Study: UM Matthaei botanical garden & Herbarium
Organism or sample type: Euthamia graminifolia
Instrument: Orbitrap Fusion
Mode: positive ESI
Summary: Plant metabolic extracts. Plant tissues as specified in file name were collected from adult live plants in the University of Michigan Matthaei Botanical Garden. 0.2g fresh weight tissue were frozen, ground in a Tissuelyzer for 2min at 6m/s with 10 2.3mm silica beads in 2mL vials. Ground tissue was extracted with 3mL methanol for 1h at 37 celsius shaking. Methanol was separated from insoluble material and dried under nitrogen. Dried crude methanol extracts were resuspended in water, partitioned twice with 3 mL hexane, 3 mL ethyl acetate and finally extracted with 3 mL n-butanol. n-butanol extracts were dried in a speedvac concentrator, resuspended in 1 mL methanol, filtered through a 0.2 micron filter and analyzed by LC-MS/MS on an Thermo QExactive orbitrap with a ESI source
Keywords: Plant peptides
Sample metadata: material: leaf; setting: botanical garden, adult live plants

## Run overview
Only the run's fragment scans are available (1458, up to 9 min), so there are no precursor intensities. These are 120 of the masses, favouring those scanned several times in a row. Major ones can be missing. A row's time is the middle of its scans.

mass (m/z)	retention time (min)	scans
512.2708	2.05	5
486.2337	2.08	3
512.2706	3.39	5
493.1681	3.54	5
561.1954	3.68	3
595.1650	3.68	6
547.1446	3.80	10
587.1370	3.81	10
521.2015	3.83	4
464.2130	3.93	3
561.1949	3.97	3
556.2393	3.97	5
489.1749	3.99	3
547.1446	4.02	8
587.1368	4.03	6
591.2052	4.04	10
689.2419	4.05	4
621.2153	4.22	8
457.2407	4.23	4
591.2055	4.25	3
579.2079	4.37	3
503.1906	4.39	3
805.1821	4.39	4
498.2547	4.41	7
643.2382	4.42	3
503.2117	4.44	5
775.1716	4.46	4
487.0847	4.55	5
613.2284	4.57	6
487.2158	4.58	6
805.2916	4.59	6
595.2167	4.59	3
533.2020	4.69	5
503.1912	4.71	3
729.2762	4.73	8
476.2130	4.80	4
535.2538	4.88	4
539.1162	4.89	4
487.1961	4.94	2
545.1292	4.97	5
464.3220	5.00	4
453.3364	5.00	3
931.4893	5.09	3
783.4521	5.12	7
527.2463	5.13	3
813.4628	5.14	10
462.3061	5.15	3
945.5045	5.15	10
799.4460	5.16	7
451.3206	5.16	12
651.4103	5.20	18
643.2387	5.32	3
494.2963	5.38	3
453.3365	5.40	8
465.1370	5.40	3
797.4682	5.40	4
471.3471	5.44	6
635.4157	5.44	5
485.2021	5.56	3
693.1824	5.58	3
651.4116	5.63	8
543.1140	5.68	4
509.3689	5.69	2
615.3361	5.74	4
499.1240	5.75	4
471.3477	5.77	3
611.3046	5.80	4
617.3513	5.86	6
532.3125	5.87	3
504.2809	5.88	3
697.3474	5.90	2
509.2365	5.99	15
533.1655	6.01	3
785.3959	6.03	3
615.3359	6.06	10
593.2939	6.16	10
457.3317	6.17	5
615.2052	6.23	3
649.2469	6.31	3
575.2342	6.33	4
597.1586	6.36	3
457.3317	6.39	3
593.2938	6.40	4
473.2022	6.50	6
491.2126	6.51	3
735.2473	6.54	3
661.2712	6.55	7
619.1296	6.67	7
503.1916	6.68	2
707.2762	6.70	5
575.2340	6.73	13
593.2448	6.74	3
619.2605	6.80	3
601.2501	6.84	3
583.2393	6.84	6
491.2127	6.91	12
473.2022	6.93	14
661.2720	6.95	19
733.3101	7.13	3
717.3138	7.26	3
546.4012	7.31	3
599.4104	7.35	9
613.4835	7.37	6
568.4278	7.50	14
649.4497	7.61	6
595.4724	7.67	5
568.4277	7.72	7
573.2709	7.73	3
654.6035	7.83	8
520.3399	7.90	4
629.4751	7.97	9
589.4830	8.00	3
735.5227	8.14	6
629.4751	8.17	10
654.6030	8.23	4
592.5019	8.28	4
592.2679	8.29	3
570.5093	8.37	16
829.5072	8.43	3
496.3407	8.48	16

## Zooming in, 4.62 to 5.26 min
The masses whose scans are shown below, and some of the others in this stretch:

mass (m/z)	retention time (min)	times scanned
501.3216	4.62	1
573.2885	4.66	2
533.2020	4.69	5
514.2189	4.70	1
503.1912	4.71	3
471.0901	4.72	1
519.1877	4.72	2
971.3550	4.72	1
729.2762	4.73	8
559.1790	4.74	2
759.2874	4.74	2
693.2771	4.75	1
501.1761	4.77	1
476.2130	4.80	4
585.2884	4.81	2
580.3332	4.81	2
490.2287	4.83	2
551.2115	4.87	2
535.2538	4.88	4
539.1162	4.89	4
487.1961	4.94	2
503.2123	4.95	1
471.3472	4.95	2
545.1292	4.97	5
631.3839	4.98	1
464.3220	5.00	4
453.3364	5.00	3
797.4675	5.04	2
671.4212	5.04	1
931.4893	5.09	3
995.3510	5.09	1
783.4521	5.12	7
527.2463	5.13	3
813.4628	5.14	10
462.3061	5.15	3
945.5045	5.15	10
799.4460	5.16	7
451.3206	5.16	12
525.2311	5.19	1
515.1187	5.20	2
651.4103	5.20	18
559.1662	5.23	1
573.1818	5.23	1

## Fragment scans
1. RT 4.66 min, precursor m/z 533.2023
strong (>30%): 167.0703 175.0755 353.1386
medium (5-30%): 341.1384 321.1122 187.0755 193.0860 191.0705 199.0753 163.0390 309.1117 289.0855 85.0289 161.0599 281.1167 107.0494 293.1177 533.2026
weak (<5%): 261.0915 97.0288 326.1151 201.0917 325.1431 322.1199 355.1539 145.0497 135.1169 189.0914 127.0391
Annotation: Tentatively COc1cc(C2Oc3c(OC)cc(C=CCO)cc3C2COC2OC(CO)C(O)C(O)C2O)cc(OC)c1O or a related isomer (C27H34O12, [M+H-H2O]+). Class: 2-arylbenzofuran flavonoids.
Fragment ions: 533.2026 C27H33O11+ precursor; 353.1386 C21H21O5+; 341.1384 C20H21O5+; 325.1431 C20H21O4+; 321.1122 C20H17O4+; 309.1117 C19H17O4+; 293.1177 C19H17O3+; 289.0855 C19H13O3+; 281.1167 C18H17O3+; 261.0915 C18H13O2+; 201.0917 C13H13O2+; 199.0753 C13H11O2+; 193.0860 C11H13O3+; 191.0705 C11H11O3+; 187.0755 C12H11O2+; 175.0755 C11H11O2+; 167.0703 C9H11O3+; 161.0599 C10H9O2+; 107.0494 C7H7O+; 97.0288 C5H5O2+; 85.0289 C4H5O2+

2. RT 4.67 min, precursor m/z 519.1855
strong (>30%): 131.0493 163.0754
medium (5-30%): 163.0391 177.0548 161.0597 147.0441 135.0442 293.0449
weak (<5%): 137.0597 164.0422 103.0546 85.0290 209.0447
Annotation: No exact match. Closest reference: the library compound, COc1ccc(C(OC2OC(CO)C(O)C(O)C2O)C(CO)Oc2ccc(C=CCO)cc2OC)cc1O ([M+H-H2O]+ 521.2017), shifted by -2.0157 (-H2). That gives C26H31O11+. The scaffold is a hypothesis.
Fragment ions: 177.0548 C10H9O3+; 163.0754 C10H11O2+; 161.0597 C10H9O2+; 147.0441 C9H7O2+; 137.0597 C8H9O2+; 135.0442 C8H7O2+; 131.0493 C9H7O+; 103.0546 C8H7+; 85.0290 C4H5O2+

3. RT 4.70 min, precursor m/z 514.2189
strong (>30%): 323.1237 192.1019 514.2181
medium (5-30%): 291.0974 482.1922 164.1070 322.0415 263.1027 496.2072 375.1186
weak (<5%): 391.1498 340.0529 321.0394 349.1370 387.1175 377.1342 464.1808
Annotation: Tentative composition C26H32N3O8+.
Fragment ions: 514.2181 C26H32N3O8+ precursor; 496.2072 C26H30N3O7+ loss of H2O; 482.1922 C25H28N3O7+ loss of CH4O; 391.1498 C19H23N2O7+; 375.1186 C18H19N2O7+; 323.1237 C15H19N2O6+; 291.0974 C14H15N2O5+; 263.1027 C13H15N2O4+; 192.1019 C11H14NO2+; 164.1070 C10H14NO+

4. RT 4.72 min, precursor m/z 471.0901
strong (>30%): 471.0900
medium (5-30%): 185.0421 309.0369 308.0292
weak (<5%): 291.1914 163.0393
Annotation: [M+Na]+ of C21H20O11; probably Kaempferol-3-O-glucoside, O=c1c(OC2OC(CO)C(O)C(O)C2O)c(-c2ccc(O)cc2)oc2cc(O)cc(O)c12 or a near isomer. Class: Flavonoids.
Fragment ions: 471.0900 C21H20NaO11+ precursor; 309.0369 C15H10NaO6+; 308.0292 C15H9NaO6+•; 185.0421 C6H10NaO5+

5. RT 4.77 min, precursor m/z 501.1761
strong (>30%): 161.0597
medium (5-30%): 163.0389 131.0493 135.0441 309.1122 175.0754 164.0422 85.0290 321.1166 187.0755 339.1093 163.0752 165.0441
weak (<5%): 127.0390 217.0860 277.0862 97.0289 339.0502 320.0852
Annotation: Tentative composition C26H29O10+.
Fragment ions: 309.1122 C19H17O4+; 187.0755 C12H11O2+; 175.0754 C11H11O2+; 163.0752 C10H11O2+; 161.0597 C10H9O2+; 135.0441 C8H7O2+; 131.0493 C9H7O+; 127.0390 C6H7O3+; 85.0290 C4H5O2+

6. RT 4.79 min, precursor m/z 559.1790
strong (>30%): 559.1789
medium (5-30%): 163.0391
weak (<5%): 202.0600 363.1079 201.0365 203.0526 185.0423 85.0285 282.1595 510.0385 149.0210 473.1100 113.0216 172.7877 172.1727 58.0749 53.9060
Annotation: Tentative composition C26H32NaO12+.
Fragment ions: 559.1789 C26H32NaO12+ precursor; 363.1079 C18H19O8+; 282.1595 C17H23NaO2+•; 203.0526 C6H12NaO6+; 202.0600 C10H11NaO3+•; 201.0365 C6H10NaO6+; 185.0423 C6H10NaO5+; 149.0210 C6H6NaO3+; 113.0216 C3H6NaO3+; 85.0285 C4H5O2+
Ranked candidates for C26H32O12 [M+Na]+: COc1cc(CCCO)cc(OC)c1OC1OC(COC(=O)C=Cc2ccc(O)c(O)c2)C(O)C(O)C1O, p=0.24; 1-Hydroxypinoresinol 1-O-glucoside, COc1cc(C2OCC3(OC4OC(CO)C(O)C(O)C4O)C(c4ccc(O)c(OC)c4)OCC23)ccc1O, p=0.10; O=C(OCC1OC(OC2(CO)OC(CO)C(O)C2O)C(O)C(O)C1O)C(c1ccccc1)c1ccccc1, p=0.05; 8-Hydroxypinoresinol 4'-glucoside, COc1cc(C2OCC3C(c4ccc(OC5OC(CO)C(O)C(O)C5O)c(OC)c4)OCC23O)ccc1O, p=0.04; something else, p=0.57

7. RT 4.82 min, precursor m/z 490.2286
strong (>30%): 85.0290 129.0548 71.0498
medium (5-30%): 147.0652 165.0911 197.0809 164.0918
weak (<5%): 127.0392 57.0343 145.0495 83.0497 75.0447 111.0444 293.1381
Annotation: Tentatively Eugenol rutinoside, C=CCc1ccc(OC2OC(COC3OC(C)C(O)C(O)C3O)C(O)C(O)C2O)c(OC)c1 or a related isomer (C22H32O11, [M+NH4]+).
Fragment ions: 197.0809 C10H13O4+; 165.0911 C10H13O2+; 164.0918 C6H14NO4+; 147.0652 C6H11O4+; 145.0495 C6H9O4+; 129.0548 C6H9O3+; 127.0392 C6H7O3+; 85.0290 C4H5O2+; 83.0497 C5H7O+; 71.0498 C4H7O+; 57.0343 C3H5O+
Ranked candidates for C22H32O11 [M+NH4]+: Eugenol rutinoside, C=CCc1ccc(OC2OC(COC3OC(C)C(O)C(O)C3O)C(O)C(O)C2O)c(OC)c1, p=0.35; something else, p=0.65

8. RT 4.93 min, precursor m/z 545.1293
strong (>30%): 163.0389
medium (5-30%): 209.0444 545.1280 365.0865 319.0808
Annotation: Composition C26H25O13+; not identified further. Class: Organooxygen compounds.
Fragment ions: 545.1280 C26H25O13+ precursor; 365.0865 C17H17O9+; 319.0808 C16H15O7+; 209.0444 C10H9O5+

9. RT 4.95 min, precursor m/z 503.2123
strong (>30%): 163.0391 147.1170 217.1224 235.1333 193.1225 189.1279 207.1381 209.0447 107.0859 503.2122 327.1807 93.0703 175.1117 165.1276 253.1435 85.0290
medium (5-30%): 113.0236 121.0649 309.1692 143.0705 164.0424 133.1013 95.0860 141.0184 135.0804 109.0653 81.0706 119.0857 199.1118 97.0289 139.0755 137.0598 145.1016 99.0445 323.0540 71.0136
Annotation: Tentative composition C23H35O12+.
Fragment ions: 503.2122 C23H35O12+ precursor; 327.1807 C17H27O6+; 309.1692 C17H25O5+; 253.1435 C14H21O4+; 235.1333 C14H19O3+; 217.1224 C14H17O2+; 209.0447 C10H9O5+; 207.1381 C13H19O2+; 199.1118 C14H15O+; 193.1225 C12H17O2+; 189.1279 C13H17O+; 175.1117 C12H15O+; 165.1276 C11H17O+; 147.1170 C11H15+; 145.1016 C11H13+; 143.0705 C7H11O3+; 141.0184 C6H5O4+; 139.0755 C8H11O2+; 137.0598 C8H9O2+; 135.0804 C9H11O+; 133.1013 C10H13+; 121.0649 C8H9O+; 119.0857 C9H11+; 113.0236 C5H5O3+; 109.0653 C7H9O+; 107.0859 C8H11+; 99.0445 C5H7O2+; 97.0289 C5H5O2+; 95.0860 C7H11+; 93.0703 C7H9+; 85.0290 C4H5O2+; 81.0706 C6H9+; 71.0136 C3H3O2+

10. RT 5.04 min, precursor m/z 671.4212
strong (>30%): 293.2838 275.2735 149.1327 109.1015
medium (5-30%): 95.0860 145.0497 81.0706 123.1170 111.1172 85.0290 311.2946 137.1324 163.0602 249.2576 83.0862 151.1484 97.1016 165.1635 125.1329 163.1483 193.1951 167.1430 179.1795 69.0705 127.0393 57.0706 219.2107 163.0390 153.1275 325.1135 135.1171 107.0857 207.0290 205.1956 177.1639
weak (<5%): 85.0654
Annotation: C32H63O14+; most likely C32H62O14 as [M+H]+. No structure assigned.
Fragment ions: 325.1135 C12H21O10+; 311.2946 C20H39O2+; 293.2838 C20H37O+; 275.2735 C20H35+; 249.2576 C18H33+; 219.2107 C16H27+; 207.0290 C10H7O5+; 205.1956 C15H25+; 193.1951 C14H25+; 179.1795 C13H23+; 177.1639 C13H21+; 167.1430 C11H19O+; 165.1635 C12H21+; 163.1483 C12H19+; 163.0602 C6H11O5+; 153.1275 C10H17O+; 151.1484 C11H19+; 149.1327 C11H17+; 145.0497 C6H9O4+; 137.1324 C10H17+; 135.1171 C10H15+; 127.0393 C6H7O3+; 125.1329 C9H17+; 123.1170 C9H15+; 111.1172 C8H15+; 109.1015 C8H13+; 107.0857 C8H11+; 97.1016 C7H13+; 95.0860 C7H11+; 85.0654 C5H9O+; 85.0290 C4H5O2+; 83.0862 C6H11+; 81.0706 C6H9+; 69.0705 C5H9+; 57.0706 C4H9+

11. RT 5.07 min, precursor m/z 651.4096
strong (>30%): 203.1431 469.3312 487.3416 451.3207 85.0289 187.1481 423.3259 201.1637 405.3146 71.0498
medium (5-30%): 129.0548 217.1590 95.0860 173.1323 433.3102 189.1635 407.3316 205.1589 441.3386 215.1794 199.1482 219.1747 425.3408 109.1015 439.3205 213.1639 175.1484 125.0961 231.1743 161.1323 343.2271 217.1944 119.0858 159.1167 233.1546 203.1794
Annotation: Composition C36H59O10+; not identified further.
Fragment ions: 487.3416 C30H47O5+; 469.3312 C30H45O4+; 439.3205 C29H43O3+; 425.3408 C29H45O2+; 423.3259 C29H43O2+; 407.3316 C29H43O+; 343.2271 C22H31O3+; 233.1546 C15H21O2+; 231.1743 C16H23O+; 219.1747 C15H23O+; 217.1944 C16H25+; 217.1590 C15H21O+; 215.1794 C16H23+; 213.1639 C16H21+; 205.1589 C14H21O+; 203.1794 C15H23+; 203.1431 C14H19O+; 201.1637 C15H21+; 199.1482 C15H19+; 189.1635 C14H21+; 187.1481 C14H19+; 175.1484 C13H19+; 173.1323 C13H17+; 161.1323 C12H17+; 159.1167 C12H15+; 129.0548 C6H9O3+; 125.0961 C8H13O+; 119.0858 C9H11+; 109.1015 C8H13+; 95.0860 C7H11+; 85.0289 C4H5O2+; 71.0498 C4H7O+

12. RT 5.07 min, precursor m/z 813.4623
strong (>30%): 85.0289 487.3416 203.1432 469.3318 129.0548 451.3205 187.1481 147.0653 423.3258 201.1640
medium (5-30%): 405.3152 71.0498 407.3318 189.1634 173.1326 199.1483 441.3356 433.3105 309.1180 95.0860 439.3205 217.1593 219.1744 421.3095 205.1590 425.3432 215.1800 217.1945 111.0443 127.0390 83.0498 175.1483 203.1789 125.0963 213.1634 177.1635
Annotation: C42H69O15+; most likely C42H68O15 as [M+H]+. No structure assigned.
Fragment ions: 487.3416 C30H47O5+; 469.3318 C30H45O4+; 451.3205 C30H43O3+; 441.3356 C29H45O3+; 439.3205 C29H43O3+; 433.3105 C30H41O2+; 425.3432 C29H45O2+; 423.3258 C29H43O2+; 421.3095 C29H41O2+; 407.3318 C29H43O+; 405.3152 C29H41O+; 309.1180 C12H21O9+; 219.1744 C15H23O+; 217.1945 C16H25+; 217.1593 C15H21O+; 215.1800 C16H23+; 213.1634 C16H21+; 205.1590 C14H21O+; 203.1789 C15H23+; 203.1432 C14H19O+; 201.1640 C15H21+; 199.1483 C15H19+; 189.1634 C14H21+; 187.1481 C14H19+; 177.1635 C13H21+; 175.1483 C13H19+; 173.1326 C13H17+; 147.0653 C6H11O4+; 129.0548 C6H9O3+; 127.0390 C6H7O3+; 125.0963 C8H13O+; 111.0443 C6H7O2+; 95.0860 C7H11+; 85.0289 C4H5O2+; 83.0498 C5H7O+; 71.0498 C4H7O+

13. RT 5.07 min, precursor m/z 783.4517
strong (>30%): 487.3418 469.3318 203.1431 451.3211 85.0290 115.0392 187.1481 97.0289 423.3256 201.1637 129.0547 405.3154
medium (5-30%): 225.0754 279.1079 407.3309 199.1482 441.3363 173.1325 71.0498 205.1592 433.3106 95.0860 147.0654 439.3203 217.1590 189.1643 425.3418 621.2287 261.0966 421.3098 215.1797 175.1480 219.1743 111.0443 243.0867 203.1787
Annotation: C41H67O14+; most likely C41H66O14 as [M+H]+. No structure assigned. Class: Prenol lipids.
Fragment ions: 487.3418 C30H47O5+; 469.3318 C30H45O4+; 451.3211 C30H43O3+; 441.3363 C29H45O3+; 439.3203 C29H43O3+; 425.3418 C29H45O2+; 423.3256 C29H43O2+; 421.3098 C29H41O2+; 407.3309 C29H43O+; 405.3154 C29H41O+; 279.1079 C11H19O8+; 261.0966 C11H17O7+; 243.0867 C11H15O6+; 225.0754 C11H13O5+; 219.1743 C15H23O+; 217.1590 C15H21O+; 215.1797 C16H23+; 205.1592 C14H21O+; 203.1787 C15H23+; 203.1431 C14H19O+; 201.1637 C15H21+; 199.1482 C15H19+; 189.1643 C14H21+; 187.1481 C14H19+; 175.1480 C13H19+; 173.1325 C13H17+; 147.0654 C6H11O4+; 129.0547 C6H9O3+; 115.0392 C5H7O3+; 111.0443 C6H7O2+; 97.0289 C5H5O2+; 95.0860 C7H11+; 85.0290 C4H5O2+; 71.0498 C4H7O+

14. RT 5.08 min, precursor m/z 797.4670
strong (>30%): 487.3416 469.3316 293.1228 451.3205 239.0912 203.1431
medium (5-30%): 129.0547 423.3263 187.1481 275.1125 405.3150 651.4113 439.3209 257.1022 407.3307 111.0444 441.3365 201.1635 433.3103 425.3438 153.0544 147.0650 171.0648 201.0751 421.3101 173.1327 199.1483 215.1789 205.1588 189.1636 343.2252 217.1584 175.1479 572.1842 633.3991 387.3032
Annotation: C42H69O14+; most likely C42H68O14 as [M+H]+. No structure assigned. Class: Prenol lipids.
Fragment ions: 651.4113 C36H59O10+; 633.3991 C36H57O9+; 487.3416 C30H47O5+; 469.3316 C30H45O4+; 451.3205 C30H43O3+; 441.3365 C29H45O3+; 439.3209 C29H43O3+; 433.3103 C30H41O2+; 423.3263 C29H43O2+; 421.3101 C29H41O2+; 407.3307 C29H43O+; 405.3150 C29H41O+; 293.1228 C12H21O8+; 275.1125 C12H19O7+; 257.1022 C12H17O6+; 239.0912 C12H15O5+; 217.1584 C15H21O+; 215.1789 C16H23+; 205.1588 C14H21O+; 203.1431 C14H19O+; 201.1635 C15H21+; 201.0751 C9H13O5+; 199.1483 C15H19+; 189.1636 C14H21+; 187.1481 C14H19+; 175.1479 C13H19+; 173.1327 C13H17+; 171.0648 C8H11O4+; 153.0544 C8H9O3+; 147.0650 C6H11O4+; 129.0547 C6H9O3+; 111.0444 C6H7O2+

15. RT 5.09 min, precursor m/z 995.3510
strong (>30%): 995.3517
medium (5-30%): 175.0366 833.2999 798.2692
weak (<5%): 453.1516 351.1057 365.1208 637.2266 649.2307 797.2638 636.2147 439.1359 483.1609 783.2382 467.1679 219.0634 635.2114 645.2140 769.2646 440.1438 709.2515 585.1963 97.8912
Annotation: C48H60NaO21+; most likely C48H60O21 as [M+Na]+. No structure assigned. Class: Lignan glycosides.
Fragment ions: 995.3517 C48H60NaO21+ precursor; 833.2999 C42H50NaO16+; 798.2692 C38H47NaO17+•; 645.2140 C30H38NaO14+; 483.1609 C33H23O4+; 467.1679 C24H28NaO8+; 453.1516 C23H26NaO8+; 439.1359 C22H24NaO8+; 365.1208 C16H22NaO8+; 351.1057 C15H20NaO8+; 219.0634 C10H12NaO4+; 175.0366 C8H8NaO3+
Ranked candidates for C48H60O21 [M+Na]+: COc1cc(C(O)C(CO)Oc2c(OC)cc(C3OCC4C(c5cc(OC)c(OC(CO)C(O)c6ccc(OC7OC(CO)C(O)C(O)C7O)c(OC)c6)c(OC)c5)OCC34)cc2OC)ccc1O (in silico), p=0.08; COc1cc(C(O)C(CO)Oc2c(OC)cc(C3CC4OC(c5cc(OC)c(OC(CO)C(O)c6ccc(OC7OC(CO)C(O)C(O)C7O)c(OC)c6)c(OC)c5)CC4O3)cc2OC)ccc1O (in silico), p=0.06; something else, p=0.86

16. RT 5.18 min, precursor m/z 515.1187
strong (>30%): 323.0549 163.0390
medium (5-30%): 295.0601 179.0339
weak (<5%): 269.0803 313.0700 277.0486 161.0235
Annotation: Composition C25H23O12+; not identified further.
Fragment ions: 323.0549 C18H11O6+; 295.0601 C17H11O5+; 269.0803 C16H13O4+; 179.0339 C9H7O4+

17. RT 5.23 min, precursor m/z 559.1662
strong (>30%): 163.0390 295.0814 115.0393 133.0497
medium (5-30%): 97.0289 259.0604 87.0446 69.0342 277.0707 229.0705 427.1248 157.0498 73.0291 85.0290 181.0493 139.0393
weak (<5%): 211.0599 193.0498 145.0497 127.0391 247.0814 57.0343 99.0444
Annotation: Tentative composition C24H31O15+.
Fragment ions: 427.1248 C19H23O11+; 295.0814 C14H15O7+; 277.0707 C14H13O6+; 259.0604 C14H11O5+; 247.0814 C10H15O7+; 229.0705 C10H13O6+; 211.0599 C10H11O5+; 193.0498 C10H9O4+; 181.0493 C9H9O4+; 157.0498 C7H9O4+; 145.0497 C6H9O4+; 139.0393 C7H7O3+; 133.0497 C5H9O4+; 127.0391 C6H7O3+; 115.0393 C5H7O3+; 97.0289 C5H5O2+; 87.0446 C4H7O2+; 85.0290 C4H5O2+; 73.0291 C3H5O2+; 69.0342 C4H5O+

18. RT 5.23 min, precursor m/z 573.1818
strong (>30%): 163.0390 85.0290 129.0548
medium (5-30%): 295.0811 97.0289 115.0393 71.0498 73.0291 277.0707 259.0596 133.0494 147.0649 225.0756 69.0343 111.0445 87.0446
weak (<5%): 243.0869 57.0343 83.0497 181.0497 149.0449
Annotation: Tentative composition C25H33O15+.
Fragment ions: 295.0811 C14H15O7+; 277.0707 C14H13O6+; 259.0596 C14H11O5+; 243.0869 C11H15O6+; 225.0756 C11H13O5+; 147.0649 C6H11O4+; 133.0494 C5H9O4+; 129.0548 C6H9O3+; 115.0393 C5H7O3+; 111.0445 C6H7O2+; 97.0289 C5H5O2+; 87.0446 C4H7O2+; 85.0290 C4H5O2+; 73.0291 C3H5O2+; 71.0498 C4H7O+; 69.0343 C4H5O+; 57.0343 C3H5O+

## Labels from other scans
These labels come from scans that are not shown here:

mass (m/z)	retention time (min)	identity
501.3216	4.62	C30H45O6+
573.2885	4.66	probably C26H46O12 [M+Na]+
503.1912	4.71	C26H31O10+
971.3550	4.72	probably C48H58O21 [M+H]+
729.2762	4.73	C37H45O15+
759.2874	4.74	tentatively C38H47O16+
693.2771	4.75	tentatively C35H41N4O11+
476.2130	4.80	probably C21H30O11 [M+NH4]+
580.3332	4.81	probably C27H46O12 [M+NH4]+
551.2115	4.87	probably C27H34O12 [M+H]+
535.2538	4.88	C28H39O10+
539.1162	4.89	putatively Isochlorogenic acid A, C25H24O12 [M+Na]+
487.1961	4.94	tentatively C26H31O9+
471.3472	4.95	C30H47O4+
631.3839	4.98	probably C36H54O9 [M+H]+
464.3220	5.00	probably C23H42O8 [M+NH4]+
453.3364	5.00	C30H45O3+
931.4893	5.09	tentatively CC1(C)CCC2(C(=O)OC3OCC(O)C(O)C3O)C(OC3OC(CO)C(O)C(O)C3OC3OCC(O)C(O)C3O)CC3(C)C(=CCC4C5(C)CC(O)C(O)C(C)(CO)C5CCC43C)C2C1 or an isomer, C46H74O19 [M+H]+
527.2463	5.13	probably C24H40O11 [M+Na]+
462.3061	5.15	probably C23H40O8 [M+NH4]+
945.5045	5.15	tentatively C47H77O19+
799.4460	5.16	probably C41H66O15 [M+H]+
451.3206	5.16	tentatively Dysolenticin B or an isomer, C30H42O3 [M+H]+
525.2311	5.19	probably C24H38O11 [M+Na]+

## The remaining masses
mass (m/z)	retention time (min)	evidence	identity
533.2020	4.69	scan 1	tentatively COc1cc(C2Oc3c(OC)cc(C=CCO)cc3C2COC2OC(CO)C(O)C(O)C2O)cc(OC)c1O or an isomer, C27H34O12 [M+H-H2O]+
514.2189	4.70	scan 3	tentatively C26H32N3O8+
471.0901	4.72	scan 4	likely Kaempferol-3-O-glucoside or an isomer, C21H20O11 [M+Na]+
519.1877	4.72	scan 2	C26H31O11+
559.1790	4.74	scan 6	tentatively C26H32NaO12+
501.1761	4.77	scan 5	tentatively C26H29O10+
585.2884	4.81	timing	probably [M+Na]+ of the molecule that gives 580.3332 (C27H46O12)
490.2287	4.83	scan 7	tentatively Eugenol rutinoside or an isomer, C22H32O11 [M+NH4]+
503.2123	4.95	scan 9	tentatively C23H35O12+
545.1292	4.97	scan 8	C26H25O13+
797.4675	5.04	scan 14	probably C42H68O14 [M+H]+
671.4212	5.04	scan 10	probably C32H62O14 [M+H]+
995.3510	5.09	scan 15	probably C48H60O21 [M+Na]+
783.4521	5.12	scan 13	probably C41H66O14 [M+H]+
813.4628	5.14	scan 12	probably C42H68O15 [M+H]+
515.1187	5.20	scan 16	C25H23O12+
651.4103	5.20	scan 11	C36H59O10+
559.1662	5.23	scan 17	tentatively C24H31O15+
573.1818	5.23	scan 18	tentatively C25H33O15+

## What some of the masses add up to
- At 4.81 min, 2 masses probably come from one molecule, C27H46O12: 580.3332 [M+NH4]+ and 585.2884 [M+Na]+.